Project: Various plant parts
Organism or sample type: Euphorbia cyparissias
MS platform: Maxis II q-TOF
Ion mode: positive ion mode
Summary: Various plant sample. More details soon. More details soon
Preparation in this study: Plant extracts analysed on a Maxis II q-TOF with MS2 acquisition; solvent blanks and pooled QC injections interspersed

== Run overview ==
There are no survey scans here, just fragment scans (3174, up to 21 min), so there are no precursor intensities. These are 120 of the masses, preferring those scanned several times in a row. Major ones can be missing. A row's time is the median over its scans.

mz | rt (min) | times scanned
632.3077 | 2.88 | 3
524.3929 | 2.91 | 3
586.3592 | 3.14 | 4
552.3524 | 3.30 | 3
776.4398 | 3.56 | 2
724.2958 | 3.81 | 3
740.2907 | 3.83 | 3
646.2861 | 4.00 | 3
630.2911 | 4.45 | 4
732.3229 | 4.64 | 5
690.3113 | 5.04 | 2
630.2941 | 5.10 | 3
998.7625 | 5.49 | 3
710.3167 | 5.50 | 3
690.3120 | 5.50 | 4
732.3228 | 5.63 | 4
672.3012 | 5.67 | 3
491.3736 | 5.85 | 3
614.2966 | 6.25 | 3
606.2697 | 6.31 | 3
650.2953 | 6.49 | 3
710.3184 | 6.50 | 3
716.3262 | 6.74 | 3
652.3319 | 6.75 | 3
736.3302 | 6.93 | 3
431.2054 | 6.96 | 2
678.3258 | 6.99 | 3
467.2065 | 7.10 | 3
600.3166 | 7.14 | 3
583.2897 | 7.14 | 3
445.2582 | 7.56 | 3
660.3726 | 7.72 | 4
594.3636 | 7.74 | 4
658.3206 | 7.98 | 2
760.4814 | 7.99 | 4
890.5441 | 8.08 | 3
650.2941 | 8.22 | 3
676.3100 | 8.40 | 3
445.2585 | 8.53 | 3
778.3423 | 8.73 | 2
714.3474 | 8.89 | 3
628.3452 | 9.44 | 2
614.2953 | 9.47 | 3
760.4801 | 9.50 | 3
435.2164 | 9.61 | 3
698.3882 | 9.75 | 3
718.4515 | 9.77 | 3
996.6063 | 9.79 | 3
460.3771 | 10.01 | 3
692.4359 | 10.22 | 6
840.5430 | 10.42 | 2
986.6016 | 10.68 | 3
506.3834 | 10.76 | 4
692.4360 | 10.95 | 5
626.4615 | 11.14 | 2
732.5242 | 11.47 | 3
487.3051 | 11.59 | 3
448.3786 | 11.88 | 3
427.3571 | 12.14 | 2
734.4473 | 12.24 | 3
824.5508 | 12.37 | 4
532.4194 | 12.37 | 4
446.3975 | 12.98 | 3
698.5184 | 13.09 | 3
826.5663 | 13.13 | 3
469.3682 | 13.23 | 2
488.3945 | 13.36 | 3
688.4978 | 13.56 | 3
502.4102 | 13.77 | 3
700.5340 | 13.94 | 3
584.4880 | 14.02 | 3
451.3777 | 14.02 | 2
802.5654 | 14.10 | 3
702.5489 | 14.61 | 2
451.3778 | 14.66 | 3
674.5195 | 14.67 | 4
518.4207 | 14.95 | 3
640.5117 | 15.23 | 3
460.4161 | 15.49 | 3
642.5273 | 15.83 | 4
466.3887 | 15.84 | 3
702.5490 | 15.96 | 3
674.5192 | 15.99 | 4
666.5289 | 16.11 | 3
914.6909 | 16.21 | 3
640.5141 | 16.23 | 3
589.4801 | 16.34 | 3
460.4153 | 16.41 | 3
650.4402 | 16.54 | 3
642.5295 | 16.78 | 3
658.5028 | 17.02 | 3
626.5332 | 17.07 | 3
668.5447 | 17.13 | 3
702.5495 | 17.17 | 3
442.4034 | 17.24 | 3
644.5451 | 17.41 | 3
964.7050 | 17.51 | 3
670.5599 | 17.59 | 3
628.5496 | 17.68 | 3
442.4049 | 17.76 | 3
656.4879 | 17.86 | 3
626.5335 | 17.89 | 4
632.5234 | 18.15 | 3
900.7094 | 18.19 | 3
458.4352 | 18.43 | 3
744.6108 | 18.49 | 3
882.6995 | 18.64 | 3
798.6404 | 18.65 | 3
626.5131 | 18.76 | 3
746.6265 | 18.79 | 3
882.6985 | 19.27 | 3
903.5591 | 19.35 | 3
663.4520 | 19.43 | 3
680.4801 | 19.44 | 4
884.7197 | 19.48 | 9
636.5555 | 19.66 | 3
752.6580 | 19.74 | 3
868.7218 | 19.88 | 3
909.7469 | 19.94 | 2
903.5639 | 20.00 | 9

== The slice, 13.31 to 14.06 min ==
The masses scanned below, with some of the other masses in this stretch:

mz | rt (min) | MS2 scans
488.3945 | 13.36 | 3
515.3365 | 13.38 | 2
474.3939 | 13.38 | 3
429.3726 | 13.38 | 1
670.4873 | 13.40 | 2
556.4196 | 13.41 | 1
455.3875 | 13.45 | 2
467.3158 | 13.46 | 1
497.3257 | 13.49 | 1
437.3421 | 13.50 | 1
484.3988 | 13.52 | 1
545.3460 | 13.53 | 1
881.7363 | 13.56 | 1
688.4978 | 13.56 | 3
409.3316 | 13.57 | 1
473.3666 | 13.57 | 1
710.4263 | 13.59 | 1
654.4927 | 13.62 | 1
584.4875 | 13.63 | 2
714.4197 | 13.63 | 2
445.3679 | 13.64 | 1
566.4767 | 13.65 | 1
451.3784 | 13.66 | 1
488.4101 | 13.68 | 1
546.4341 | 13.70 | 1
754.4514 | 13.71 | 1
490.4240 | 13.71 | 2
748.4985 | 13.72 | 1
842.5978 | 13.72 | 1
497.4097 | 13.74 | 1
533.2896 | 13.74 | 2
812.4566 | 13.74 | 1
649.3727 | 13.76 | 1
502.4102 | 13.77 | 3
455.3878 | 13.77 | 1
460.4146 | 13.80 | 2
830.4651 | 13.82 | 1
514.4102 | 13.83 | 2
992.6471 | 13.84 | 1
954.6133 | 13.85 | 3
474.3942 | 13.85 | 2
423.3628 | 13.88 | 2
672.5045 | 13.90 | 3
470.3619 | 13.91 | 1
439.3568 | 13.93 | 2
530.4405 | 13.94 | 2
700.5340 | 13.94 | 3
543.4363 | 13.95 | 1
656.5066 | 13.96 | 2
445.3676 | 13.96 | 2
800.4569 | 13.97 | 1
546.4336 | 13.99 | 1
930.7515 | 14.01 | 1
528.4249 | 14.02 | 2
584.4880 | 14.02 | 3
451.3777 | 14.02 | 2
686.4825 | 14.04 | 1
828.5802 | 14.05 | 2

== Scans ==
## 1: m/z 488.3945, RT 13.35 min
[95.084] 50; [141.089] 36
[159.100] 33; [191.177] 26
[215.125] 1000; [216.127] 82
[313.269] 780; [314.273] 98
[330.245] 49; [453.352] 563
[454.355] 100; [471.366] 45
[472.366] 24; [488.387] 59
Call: Tentative composition C27H54NO6+.
Peaks: 95.084 C7H11+ | 215.125 C11H19O4+ | 313.269 C19H37O3+ | 453.352 C27H49O5+ (loss of H2O + NH3) | 471.366 C27H51O6+ (loss of NH3)

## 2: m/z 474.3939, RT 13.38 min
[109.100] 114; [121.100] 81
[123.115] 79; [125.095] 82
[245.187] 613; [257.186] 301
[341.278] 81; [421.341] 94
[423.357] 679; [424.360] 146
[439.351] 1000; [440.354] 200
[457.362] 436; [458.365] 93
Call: Likely formula C30H48O3 ([M+NH4]+, ion C30H52NO3+).

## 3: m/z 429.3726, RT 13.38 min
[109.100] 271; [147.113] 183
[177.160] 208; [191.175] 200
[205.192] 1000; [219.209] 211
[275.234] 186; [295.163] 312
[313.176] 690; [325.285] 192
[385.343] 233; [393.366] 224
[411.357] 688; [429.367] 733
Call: Likely formula C29H48O2 ([M+H]+, ion C29H49O2+).
Peaks: 109.100 C8H13+ | 205.192 C15H25+ | 219.209 C16H27+ | 275.234 C19H31O+ | 325.285 C24H37+ | 385.343 C27H45O+ (loss of C2H4O) | 411.357 C29H47O+ (loss of H2O)

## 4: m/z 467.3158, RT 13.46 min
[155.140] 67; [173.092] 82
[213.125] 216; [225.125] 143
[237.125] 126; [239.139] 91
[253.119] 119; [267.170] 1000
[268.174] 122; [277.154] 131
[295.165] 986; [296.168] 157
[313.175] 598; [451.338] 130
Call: Ranked ion formulas (unconfirmed): C25H43N2O6+ 0.10. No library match.

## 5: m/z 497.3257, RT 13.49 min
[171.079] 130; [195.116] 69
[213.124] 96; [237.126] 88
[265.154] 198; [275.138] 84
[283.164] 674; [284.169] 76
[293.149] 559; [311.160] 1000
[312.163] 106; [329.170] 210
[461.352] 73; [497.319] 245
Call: Ranked ion formulas (unconfirmed): C26H45N2O7+ 0.15. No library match.

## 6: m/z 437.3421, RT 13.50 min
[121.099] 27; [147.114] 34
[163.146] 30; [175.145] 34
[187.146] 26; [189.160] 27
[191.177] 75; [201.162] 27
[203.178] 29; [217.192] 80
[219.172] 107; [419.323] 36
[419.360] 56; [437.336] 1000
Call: Ion formula C30H45O2+; adduct and structure open.
Peaks: 187.146 C14H19+ | 201.162 C15H21+ | 203.178 C15H23+ | 217.192 C16H25+ | 219.172 C15H23O+ | 437.336 C30H45O2+ precursor

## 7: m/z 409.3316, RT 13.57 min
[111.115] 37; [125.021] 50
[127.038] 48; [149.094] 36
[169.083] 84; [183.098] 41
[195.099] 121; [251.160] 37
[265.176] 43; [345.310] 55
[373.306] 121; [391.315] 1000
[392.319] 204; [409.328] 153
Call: Likely formula C25H44O4 ([M+H]+, ion C25H45O4+).
Peaks: 127.038 C6H7O3+ | 195.099 C11H15O3+ | 373.306 C25H41O2+ (loss of 2 H2O) | 391.315 C25H43O3+ (loss of H2O) | 409.328 C25H45O4+ precursor

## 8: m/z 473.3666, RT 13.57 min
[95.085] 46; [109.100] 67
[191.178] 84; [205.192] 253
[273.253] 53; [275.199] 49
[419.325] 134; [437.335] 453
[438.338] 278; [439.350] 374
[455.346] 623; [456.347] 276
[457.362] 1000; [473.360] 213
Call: Tentative composition C30H49O4+. This ion alone may not settle the call. Some main peaks are unassigned, so the spectrum may be mixed.

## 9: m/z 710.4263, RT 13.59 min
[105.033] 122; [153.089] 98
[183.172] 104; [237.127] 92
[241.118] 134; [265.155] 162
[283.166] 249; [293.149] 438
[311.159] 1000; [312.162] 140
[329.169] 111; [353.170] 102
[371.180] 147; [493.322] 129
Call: Ranked ion formulas (unconfirmed): C34H65NO12P+ 0.19; C41H60NO9+ 0.09. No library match.

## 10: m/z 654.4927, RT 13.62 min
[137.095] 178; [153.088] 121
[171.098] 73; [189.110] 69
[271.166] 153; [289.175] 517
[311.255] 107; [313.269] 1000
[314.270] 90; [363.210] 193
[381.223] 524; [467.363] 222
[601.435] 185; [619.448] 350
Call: Ion formula C37H68NO8+; adduct and structure open. Some main peaks are unassigned, so the spectrum may be mixed.

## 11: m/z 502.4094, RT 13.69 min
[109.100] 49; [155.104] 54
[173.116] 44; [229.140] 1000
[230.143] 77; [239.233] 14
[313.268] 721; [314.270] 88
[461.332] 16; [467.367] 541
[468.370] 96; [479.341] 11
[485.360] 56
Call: Tentative composition C28H56NO6+.
Peaks: 109.100 C8H13+ | 173.116 C9H17O3+ | 229.140 C12H21O4+ | 467.367 C28H51O5+ (loss of H2O + NH3)

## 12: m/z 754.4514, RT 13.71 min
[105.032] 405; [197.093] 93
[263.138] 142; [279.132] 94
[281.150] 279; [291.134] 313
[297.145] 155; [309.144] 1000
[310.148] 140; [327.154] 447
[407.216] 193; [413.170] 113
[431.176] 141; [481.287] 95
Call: Ranked ion formulas (unconfirmed): C43H64NO10+ 0.09. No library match.

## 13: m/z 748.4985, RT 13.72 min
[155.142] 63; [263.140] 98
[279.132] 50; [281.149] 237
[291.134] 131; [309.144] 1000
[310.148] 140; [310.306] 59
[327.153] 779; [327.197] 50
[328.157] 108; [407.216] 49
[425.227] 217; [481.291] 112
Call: Ion formula C42H70NO10+; adduct and structure open.
Peaks: 155.142 C10H19O+ | 263.140 C19H19O+ | 291.134 C20H19O2+ | 327.197 C21H27O3+ | 407.216 C26H31O4+

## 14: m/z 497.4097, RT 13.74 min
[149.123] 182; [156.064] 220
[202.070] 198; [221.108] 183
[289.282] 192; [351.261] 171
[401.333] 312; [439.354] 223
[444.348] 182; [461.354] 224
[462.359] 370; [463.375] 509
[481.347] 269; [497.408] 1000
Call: Tentative composition C32H53N2O2+. This ion alone may not settle the call.

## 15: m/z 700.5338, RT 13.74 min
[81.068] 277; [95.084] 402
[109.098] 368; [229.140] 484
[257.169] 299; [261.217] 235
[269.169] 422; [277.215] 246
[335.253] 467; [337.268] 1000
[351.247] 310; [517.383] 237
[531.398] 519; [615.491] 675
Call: Formula: undetermined. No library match.

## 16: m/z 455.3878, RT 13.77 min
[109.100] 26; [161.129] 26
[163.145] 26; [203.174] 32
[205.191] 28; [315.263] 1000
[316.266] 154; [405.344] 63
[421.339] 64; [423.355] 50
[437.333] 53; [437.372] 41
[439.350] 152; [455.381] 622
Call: Ranked ion formulas (unconfirmed): C26H51N2O4+ 0.11. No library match.

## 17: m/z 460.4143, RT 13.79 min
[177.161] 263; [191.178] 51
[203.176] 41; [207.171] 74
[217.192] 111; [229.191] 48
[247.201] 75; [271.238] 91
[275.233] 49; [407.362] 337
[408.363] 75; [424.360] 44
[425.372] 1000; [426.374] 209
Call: Likely formula C30H50O2 ([M+NH4]+, ion C30H54NO2+).
Peaks: 191.178 C14H23+ | 407.362 C30H47+ (loss of 2 H2O + NH3) | 425.372 C30H49O+ (loss of H2O + NH3)

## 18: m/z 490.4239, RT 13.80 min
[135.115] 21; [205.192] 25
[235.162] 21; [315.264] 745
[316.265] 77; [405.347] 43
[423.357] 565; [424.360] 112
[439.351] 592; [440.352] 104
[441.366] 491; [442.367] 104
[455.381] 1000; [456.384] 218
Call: Ion formula C31H56NO3+; adduct and structure open. A better scan would help confirm this.

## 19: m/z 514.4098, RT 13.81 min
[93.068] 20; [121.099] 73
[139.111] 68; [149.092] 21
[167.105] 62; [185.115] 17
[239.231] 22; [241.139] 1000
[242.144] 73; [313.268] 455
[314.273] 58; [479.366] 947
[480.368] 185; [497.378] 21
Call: Ion formula C29H56NO6+; adduct and structure open. A better scan would help confirm this. Some main peaks are unassigned, so the spectrum may be mixed.

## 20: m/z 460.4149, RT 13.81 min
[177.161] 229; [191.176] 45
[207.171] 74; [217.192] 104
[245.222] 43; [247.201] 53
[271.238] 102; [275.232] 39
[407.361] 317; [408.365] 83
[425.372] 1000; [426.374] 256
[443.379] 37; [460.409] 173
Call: Ion formula C30H54NO2+; adduct and structure open. This ion alone may not settle the call.

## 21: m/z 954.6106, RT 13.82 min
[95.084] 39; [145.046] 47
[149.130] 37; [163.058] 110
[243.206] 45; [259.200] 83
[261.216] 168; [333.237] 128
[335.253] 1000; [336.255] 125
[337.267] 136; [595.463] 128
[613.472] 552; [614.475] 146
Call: Lipid: DGDG 18:3_18:3 (C51H84O15, [M+NH4]+).
Peaks: 163.058 C6H11O5+ | 613.472 C35H65O8+

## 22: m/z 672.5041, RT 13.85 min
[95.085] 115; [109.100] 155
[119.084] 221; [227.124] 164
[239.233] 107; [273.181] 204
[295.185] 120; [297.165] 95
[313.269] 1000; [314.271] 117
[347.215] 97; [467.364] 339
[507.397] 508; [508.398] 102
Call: Tentative composition C37H70NO9+. Some main peaks are unassigned, so the spectrum may be mixed.

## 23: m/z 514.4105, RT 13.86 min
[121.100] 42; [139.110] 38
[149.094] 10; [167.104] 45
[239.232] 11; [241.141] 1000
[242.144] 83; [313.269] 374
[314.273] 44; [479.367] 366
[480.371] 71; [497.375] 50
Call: Tentative composition C29H56NO6+.
Peaks: 241.141 C13H21O4+ | 479.367 C29H51O5+ (loss of H2O + NH3)

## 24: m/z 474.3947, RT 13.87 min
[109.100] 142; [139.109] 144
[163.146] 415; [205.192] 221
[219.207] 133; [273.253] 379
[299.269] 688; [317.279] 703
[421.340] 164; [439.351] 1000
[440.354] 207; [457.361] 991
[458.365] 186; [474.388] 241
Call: Ion formula C30H52NO3+; adduct and structure open. This ion alone may not settle the call.

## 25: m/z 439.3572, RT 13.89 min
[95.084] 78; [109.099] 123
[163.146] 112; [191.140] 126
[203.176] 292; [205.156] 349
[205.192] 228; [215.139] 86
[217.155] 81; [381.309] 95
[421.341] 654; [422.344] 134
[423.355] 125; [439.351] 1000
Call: Tentative composition C30H47O2+. Possibly formed in the source.

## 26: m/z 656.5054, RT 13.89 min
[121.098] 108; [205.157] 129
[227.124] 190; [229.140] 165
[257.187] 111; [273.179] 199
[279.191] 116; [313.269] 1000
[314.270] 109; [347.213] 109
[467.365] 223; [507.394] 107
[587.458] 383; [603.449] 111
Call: Tentative composition C37H70NO8+. A better scan would help confirm this. Some main peaks are unassigned, so the spectrum may be mixed.

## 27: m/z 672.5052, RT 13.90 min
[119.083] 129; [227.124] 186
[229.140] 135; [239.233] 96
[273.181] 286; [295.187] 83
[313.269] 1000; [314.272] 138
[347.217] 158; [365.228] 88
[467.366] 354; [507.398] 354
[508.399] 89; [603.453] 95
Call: Likely formula C37H66O9 ([M+NH4]+, ion C37H70NO9+).
Peaks: 229.140 C12H21O4+ | 295.187 C17H27O4+ | 313.269 C19H37O3+ | 347.217 C21H31O4+ | 507.398 C31H55O5+

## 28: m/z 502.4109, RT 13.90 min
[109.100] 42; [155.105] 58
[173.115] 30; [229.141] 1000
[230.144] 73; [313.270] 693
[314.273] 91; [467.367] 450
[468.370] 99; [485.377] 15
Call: Tentative composition C28H56NO6+.
Peaks: 109.100 C8H13+ | 155.105 C9H15O2+ | 229.141 C12H21O4+ | 313.270 C19H37O3+ | 467.367 C28H51O5+ (loss of H2O + NH3)

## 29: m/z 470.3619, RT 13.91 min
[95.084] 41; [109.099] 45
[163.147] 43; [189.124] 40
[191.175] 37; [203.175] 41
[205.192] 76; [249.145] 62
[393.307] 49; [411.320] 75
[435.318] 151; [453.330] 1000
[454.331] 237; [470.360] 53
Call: Tentative composition C30H48NO3+. This ion alone may not settle the call.
Peaks: 95.084 C7H11+ | 109.099 C8H13+ | 163.147 C12H19+ | 411.320 C28H43O2+ (loss of C2H5NO) | 453.330 C30H45O3+ (loss of NH3) | 470.360 C30H48NO3+ precursor

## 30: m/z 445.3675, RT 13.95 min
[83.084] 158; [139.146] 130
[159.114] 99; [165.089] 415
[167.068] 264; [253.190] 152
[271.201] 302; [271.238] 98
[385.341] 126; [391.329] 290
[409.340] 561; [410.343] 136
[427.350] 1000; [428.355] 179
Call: Low-mass fragments fit 139.146 C10H19+, 83.084 C6H11+. Ranked ion formulas (unconfirmed): C24H49N2O5+ 0.36. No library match.

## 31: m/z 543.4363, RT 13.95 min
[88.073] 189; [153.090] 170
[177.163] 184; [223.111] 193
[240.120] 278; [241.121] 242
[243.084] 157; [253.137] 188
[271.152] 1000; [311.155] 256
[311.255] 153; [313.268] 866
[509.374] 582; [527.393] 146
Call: Ion formula C30H59N2O6+; adduct and structure open. This ion alone may not settle the call.

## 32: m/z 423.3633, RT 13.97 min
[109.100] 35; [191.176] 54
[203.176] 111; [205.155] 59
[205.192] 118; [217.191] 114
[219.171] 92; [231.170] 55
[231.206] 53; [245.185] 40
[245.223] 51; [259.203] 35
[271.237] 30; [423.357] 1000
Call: Tentative composition C30H47O+. A better scan would help confirm this.

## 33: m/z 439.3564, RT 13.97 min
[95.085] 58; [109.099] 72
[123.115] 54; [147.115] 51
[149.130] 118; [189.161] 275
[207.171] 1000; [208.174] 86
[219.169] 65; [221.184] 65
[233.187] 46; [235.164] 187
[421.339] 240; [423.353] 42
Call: Ranked ion formulas (unconfirmed): C25H47N2O4+ 0.09. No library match.

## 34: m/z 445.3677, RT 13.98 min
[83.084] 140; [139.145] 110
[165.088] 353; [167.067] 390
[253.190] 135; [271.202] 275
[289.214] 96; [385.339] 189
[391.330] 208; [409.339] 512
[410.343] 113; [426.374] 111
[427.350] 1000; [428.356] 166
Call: Low-mass fragments fit 83.084 C6H11+. Ranked ion formulas (unconfirmed): C24H49N2O5+ 0.09. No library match.

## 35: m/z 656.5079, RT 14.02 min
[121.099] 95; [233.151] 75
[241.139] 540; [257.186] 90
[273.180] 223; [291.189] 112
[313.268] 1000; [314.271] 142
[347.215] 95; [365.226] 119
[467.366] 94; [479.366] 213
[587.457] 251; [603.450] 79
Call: Tentative composition C37H70NO8+. A better scan would help confirm this. Some main peaks are unassigned, so the spectrum may be mixed.

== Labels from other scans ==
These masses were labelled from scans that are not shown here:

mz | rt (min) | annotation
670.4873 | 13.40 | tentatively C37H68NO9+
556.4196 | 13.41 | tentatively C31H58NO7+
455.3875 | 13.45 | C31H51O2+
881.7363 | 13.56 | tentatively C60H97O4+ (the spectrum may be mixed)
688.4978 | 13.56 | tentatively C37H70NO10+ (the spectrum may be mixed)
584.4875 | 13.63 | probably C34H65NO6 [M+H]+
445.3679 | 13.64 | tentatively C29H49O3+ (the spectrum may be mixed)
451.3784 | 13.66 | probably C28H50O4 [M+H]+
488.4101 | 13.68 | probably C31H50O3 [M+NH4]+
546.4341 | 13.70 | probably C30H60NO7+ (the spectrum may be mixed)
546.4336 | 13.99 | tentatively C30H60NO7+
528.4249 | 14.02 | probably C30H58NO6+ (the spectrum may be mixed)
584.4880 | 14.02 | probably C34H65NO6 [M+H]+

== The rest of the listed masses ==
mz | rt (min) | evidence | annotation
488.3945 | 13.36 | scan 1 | tentatively C27H54NO6+
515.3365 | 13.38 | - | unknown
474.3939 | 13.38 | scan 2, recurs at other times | probably C30H48O3 [M+NH4]+ (perhaps background, or a peak's tail)
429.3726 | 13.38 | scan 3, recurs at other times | probably C29H48O2 [M+H]+ (perhaps background, or a peak's tail)
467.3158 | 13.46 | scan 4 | unknown
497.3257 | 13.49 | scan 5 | unknown
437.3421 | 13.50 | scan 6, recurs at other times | C30H45O2+ (perhaps background, or a peak's tail)
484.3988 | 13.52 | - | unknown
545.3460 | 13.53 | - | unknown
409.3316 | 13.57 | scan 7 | probably C25H44O4 [M+H]+
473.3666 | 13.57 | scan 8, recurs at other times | tentatively C30H49O4+ (the spectrum may be mixed) (perhaps background, or a peak's tail)
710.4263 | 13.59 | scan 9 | unknown
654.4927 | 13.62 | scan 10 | probably C37H68NO8+ (the spectrum may be mixed)
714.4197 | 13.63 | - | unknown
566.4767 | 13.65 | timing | probably [M+H-H2O]+ of the molecule that gives 584.4875 (C34H65NO6)
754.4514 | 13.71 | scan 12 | unknown
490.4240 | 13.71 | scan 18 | probably C31H56NO3+
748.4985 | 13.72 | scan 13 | C42H70NO10+
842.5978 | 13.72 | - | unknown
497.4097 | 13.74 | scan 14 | tentatively C32H53N2O2+
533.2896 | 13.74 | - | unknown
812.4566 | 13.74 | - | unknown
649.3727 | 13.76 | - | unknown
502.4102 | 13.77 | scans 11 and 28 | tentatively C28H56NO6+
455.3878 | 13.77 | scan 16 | unknown
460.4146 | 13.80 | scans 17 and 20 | probably C30H50O2 [M+NH4]+
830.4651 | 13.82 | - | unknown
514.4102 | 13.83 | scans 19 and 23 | probably C29H56NO6+ (the spectrum may be mixed)
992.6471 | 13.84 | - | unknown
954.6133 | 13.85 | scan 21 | DGDG 18:3_18:3, C51H84O15 [M+NH4]+
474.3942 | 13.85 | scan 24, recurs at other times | probably C30H52NO3+ (perhaps background, or a peak's tail)
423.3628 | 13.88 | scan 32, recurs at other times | tentatively C30H47O+ (perhaps background, or a peak's tail)
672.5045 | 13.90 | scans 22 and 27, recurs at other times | probably C37H66O9 [M+NH4]+ (perhaps background, or a peak's tail)
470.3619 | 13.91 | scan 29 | tentatively C30H48NO3+
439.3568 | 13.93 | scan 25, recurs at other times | tentatively C30H47O2+ (perhaps background, or a peak's tail)
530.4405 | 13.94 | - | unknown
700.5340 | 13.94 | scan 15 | unknown
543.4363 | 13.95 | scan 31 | probably C30H59N2O6+
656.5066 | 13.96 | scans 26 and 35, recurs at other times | tentatively C37H70NO8+ (the spectrum may be mixed) (perhaps background, or a peak's tail)
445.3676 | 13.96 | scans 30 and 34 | unknown
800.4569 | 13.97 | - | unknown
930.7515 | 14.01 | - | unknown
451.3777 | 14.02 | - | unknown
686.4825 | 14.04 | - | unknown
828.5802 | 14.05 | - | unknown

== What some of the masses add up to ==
- At 13.63 min, 2 masses probably come from one molecule, C34H65NO6: 584.4875 [M+H]+ and 566.4767 [M+H-H2O]+.